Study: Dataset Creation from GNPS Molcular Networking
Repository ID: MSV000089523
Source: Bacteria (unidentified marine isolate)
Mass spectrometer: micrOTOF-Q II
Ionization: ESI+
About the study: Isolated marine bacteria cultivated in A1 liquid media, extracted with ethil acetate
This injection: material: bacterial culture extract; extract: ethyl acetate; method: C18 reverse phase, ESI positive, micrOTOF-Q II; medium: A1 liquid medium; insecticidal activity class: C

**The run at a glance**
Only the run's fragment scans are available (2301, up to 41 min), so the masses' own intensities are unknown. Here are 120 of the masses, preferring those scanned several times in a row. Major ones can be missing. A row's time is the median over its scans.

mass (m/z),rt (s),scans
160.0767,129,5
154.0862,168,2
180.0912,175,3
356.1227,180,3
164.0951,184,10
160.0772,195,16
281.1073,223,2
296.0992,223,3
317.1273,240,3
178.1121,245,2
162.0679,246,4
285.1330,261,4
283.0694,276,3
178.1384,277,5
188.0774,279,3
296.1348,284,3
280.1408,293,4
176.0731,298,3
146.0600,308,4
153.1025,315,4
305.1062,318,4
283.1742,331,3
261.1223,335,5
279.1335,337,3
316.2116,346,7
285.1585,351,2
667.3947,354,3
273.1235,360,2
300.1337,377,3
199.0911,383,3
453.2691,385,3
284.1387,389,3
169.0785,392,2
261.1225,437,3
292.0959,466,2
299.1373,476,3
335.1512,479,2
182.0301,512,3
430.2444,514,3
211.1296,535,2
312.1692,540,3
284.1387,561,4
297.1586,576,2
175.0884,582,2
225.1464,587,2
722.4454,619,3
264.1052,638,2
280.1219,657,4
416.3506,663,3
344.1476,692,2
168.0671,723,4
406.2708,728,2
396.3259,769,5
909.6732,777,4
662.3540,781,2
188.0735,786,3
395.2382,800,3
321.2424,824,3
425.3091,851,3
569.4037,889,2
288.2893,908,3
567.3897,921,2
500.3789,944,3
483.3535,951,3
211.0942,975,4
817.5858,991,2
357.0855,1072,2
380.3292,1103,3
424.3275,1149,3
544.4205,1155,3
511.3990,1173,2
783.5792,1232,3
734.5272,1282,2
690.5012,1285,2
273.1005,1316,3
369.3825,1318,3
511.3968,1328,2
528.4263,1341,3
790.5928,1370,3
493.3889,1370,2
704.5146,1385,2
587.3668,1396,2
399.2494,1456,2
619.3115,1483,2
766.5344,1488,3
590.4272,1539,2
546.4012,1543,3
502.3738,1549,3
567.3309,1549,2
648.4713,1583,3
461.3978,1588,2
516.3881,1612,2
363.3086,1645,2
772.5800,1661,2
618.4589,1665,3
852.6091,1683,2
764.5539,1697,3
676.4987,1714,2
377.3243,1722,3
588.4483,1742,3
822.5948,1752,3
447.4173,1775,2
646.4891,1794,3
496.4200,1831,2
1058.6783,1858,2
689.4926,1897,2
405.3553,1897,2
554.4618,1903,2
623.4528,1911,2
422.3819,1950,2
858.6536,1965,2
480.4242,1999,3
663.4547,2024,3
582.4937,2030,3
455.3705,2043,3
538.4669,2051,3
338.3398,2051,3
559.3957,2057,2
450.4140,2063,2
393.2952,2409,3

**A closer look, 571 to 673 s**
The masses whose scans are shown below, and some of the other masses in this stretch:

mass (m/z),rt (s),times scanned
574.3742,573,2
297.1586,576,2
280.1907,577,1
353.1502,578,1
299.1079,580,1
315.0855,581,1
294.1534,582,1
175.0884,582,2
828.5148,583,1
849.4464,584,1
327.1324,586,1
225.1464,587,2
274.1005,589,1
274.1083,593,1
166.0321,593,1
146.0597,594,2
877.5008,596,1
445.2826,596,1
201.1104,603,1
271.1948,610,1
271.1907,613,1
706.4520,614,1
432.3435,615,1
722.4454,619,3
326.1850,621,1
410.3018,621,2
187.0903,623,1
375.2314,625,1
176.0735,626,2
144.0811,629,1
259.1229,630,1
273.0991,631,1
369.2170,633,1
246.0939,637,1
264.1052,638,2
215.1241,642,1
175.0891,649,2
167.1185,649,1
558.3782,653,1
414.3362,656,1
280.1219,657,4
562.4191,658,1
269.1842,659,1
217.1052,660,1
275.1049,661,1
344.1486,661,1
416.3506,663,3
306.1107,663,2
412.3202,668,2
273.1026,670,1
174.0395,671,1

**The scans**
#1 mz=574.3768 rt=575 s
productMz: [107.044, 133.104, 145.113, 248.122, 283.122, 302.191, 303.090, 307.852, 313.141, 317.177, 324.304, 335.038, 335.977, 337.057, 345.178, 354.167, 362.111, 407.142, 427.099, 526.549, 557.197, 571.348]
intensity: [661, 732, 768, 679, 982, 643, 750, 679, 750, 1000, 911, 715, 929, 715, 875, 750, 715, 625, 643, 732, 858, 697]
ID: Best ion formula, uncertain: C33H52NO7+. This scan alone may not settle the call.

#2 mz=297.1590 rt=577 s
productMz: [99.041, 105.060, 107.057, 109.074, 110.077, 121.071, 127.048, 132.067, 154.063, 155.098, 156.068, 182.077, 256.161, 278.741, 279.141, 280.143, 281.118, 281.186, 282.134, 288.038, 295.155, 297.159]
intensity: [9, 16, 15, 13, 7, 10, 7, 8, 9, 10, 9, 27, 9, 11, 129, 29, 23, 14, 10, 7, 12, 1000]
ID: Best ion formula, uncertain: C18H21N2O2+. This scan alone may not settle the call.

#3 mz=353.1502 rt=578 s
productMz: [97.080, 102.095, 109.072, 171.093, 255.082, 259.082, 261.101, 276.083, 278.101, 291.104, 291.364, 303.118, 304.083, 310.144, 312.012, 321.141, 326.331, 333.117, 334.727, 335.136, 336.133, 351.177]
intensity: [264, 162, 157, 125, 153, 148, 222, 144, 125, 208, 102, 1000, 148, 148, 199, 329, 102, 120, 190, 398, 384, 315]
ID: Precursor loses H2O to 335.136, HNCO to 310.144. Best ion formula, uncertain: C20H21N2O4+. Some main peaks are unassigned, so the spectrum may be mixed.

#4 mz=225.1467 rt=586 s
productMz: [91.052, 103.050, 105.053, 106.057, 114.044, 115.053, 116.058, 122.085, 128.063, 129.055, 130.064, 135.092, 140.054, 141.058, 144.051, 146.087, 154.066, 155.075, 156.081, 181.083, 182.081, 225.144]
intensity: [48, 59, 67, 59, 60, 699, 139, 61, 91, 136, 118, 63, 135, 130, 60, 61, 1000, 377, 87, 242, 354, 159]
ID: Best ion formula, uncertain: C13H21O3+. This scan alone may not settle the call. Some main peaks are unassigned, so the spectrum may be mixed.

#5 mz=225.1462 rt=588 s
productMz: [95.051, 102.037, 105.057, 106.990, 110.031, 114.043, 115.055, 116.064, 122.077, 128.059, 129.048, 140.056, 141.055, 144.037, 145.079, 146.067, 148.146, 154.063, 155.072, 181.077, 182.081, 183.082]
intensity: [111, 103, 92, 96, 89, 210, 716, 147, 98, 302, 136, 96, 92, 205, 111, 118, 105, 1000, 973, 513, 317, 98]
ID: Best ion formula, uncertain: C13H21O3+. This scan alone may not settle the call. Some main peaks are unassigned, so the spectrum may be mixed.

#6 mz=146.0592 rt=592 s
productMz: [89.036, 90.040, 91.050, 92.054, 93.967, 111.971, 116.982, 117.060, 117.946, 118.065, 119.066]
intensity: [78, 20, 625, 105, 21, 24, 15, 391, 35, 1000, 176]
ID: The ion is C9H8NO+. This scan alone may not settle the call. Some main peaks are unassigned, so the spectrum may be mixed.

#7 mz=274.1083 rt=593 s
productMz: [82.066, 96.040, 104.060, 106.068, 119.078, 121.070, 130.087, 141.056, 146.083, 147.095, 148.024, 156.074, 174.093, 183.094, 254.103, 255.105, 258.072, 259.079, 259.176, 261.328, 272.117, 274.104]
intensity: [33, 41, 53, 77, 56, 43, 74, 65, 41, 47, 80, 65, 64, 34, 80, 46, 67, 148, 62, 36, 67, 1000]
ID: Precursor loses HF to 254.103. Low-mass fragments fit 82.066 C5H8N+. No formula scored well. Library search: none.

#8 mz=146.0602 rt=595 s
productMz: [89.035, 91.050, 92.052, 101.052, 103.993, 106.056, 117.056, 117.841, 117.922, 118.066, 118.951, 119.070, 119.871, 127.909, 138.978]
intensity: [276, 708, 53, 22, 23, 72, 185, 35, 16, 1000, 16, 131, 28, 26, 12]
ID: Precursor loses CO to 118.066. The ion is C9H8NO+. This scan alone may not settle the call.

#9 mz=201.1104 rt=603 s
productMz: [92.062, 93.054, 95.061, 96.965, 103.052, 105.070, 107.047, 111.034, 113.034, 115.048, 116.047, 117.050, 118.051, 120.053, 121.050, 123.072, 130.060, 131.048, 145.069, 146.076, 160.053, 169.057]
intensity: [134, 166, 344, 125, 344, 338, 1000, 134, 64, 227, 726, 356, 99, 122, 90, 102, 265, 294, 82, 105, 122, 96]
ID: Low-mass fragments fit 95.061 C5H7N2+. No formula scored well. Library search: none.

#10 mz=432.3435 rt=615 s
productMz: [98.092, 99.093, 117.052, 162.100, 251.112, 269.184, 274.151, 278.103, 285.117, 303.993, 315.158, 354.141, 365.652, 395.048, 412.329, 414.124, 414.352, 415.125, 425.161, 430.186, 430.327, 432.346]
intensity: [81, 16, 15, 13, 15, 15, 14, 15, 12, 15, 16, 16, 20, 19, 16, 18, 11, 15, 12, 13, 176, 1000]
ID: Best ion formula, uncertain: C27H46NO3+. This scan alone may not settle the call.

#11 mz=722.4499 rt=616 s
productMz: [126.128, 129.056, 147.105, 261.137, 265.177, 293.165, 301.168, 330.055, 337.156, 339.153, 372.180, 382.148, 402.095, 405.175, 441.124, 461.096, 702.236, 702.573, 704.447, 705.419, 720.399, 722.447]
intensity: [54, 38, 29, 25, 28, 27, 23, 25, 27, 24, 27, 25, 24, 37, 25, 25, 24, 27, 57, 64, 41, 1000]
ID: Precursor loses NH3 to 705.419. Low-mass fragments fit 126.128 C8H16N+. No formula scored well. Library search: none.

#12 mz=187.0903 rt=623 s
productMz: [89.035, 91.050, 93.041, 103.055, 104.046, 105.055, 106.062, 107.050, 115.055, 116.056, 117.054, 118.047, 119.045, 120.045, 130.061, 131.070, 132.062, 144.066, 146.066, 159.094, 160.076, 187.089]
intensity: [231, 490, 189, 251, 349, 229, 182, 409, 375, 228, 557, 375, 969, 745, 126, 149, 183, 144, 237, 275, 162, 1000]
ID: Precursor loses CO to 159.094. No formula scored well. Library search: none.

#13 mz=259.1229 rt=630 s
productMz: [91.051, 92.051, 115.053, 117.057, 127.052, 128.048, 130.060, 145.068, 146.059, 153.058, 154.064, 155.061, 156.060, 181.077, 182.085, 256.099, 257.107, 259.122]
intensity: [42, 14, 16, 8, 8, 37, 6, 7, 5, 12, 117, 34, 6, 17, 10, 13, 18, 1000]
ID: Precursor loses C6H6 to 181.077. Candidate ion formulas, none certain: C10H19N4O2S+ 0.48. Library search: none.

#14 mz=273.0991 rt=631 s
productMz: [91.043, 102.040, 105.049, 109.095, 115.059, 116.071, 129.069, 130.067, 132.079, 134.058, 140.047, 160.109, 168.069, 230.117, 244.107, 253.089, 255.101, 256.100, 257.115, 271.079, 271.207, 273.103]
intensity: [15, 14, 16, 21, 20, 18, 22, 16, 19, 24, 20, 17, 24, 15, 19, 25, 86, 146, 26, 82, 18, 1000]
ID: Precursor loses C2H8NO4P to 132.079. Low-mass fragments fit 116.071 C5H10NO2+. No formula scored well. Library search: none.

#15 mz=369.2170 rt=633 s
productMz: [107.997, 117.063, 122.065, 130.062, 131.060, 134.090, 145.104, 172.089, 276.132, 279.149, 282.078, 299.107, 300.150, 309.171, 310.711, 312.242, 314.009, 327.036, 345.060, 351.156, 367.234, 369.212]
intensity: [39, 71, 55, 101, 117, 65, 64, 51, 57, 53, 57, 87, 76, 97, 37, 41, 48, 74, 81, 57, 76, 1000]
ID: Best ion formula, uncertain: C22H29N2O3+.

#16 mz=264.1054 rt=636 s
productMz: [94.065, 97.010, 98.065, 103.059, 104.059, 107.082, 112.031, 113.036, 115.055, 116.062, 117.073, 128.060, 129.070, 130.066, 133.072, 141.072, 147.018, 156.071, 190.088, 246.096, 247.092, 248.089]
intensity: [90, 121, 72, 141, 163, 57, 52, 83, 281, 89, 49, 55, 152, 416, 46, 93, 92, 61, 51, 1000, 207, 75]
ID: Candidate ion formulas, none certain: C14H18NO2S+ 0.48. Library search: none.

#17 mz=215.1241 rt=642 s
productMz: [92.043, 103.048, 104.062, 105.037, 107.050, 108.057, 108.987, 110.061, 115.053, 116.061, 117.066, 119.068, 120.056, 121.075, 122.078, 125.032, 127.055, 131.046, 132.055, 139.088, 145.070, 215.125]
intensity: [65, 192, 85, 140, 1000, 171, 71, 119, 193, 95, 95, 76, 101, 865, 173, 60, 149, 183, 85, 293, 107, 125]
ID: Low-mass fragments fit 139.088 C7H11N2O+, 119.068 C5H11O3+, 110.061 C6H8NO+. No formula scored well. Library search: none.

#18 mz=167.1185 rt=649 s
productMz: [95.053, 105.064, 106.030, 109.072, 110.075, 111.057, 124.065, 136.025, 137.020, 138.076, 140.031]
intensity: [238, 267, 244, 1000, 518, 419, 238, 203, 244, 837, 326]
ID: Best ion formula, uncertain: C9H15N2O+. Some main peaks are unassigned, so the spectrum may be mixed.

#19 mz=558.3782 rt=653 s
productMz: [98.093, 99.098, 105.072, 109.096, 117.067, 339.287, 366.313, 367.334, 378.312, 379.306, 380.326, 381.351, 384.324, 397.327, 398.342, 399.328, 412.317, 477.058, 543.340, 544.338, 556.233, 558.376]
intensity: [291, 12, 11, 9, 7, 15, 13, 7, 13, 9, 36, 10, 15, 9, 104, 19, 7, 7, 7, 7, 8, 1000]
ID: C33H52NO6+; most likely C33H51NO6 as [M+H]+. No structure assigned.

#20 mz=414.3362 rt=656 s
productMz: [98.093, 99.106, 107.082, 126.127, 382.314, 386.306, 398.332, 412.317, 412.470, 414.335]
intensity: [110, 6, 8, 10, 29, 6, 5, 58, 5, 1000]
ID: The ion is C27H44NO2+.

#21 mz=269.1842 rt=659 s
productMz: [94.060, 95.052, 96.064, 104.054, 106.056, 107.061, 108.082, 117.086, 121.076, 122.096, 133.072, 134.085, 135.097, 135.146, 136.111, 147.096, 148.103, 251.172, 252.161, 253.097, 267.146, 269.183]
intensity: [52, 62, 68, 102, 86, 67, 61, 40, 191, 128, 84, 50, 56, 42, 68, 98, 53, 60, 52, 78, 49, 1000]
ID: Precursor loses H2O to 251.172. Low-mass fragments fit 108.082 C7H10N+. No formula scored well. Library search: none.

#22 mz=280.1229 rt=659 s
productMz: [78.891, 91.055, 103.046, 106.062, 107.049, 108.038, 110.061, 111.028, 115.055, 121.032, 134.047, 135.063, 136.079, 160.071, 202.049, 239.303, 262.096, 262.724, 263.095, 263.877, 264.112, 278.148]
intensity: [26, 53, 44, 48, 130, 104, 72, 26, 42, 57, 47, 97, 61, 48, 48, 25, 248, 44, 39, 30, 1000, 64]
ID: Best ion formula, uncertain: C12H18N5OS+. This scan alone may not settle the call. Some main peaks are unassigned, so the spectrum may be mixed.

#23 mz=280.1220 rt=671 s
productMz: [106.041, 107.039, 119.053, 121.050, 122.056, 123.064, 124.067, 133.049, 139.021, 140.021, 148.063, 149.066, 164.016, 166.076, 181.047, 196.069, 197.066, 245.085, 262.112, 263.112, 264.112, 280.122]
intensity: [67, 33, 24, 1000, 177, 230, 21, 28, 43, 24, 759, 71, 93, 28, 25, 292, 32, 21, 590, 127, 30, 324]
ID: C12H18N5OS+; most likely C12H17N5OS as [M+H]+. No structure assigned.
Ranked candidates for C12H17N5OS [M+H]+: CSc1nc(NCC=C(C)CO)c2c(ncn2C)n1: 13%; none of these: 87%

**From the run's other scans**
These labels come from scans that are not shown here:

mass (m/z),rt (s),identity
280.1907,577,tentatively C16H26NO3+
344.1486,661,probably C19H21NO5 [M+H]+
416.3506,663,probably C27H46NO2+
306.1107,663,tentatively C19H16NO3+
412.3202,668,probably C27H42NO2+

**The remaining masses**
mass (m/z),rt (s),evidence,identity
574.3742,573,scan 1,tentatively C33H52NO7+
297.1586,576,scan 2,tentatively C18H21N2O2+
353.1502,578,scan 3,tentatively C20H21N2O4+ (the spectrum may be mixed)
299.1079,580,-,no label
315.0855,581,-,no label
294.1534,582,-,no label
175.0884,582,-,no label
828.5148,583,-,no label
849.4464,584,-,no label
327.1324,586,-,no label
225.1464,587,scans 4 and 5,tentatively C13H21O3+ (the spectrum may be mixed)
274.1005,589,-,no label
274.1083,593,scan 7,no label
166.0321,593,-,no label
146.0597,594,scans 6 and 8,probably C9H8NO+ (the spectrum may be mixed)
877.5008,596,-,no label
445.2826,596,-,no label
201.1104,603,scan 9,no label
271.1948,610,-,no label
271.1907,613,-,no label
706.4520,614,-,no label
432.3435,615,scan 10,tentatively C27H46NO3+
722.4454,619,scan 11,no label
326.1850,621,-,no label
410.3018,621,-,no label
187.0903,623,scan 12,no label
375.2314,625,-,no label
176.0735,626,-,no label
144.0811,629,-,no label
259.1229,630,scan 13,no label
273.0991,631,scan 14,no label
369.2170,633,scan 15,tentatively C22H29N2O3+
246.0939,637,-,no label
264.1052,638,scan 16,no label
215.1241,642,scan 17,no label
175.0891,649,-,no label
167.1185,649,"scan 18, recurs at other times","tentatively C9H15N2O+ (the spectrum may be mixed) (perhaps background, or a peak's tail)"
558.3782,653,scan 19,probably C33H51NO6 [M+H]+
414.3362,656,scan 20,probably C27H44NO2+
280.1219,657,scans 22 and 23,probably C12H17N5OS [M+H]+
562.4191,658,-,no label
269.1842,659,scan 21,no label
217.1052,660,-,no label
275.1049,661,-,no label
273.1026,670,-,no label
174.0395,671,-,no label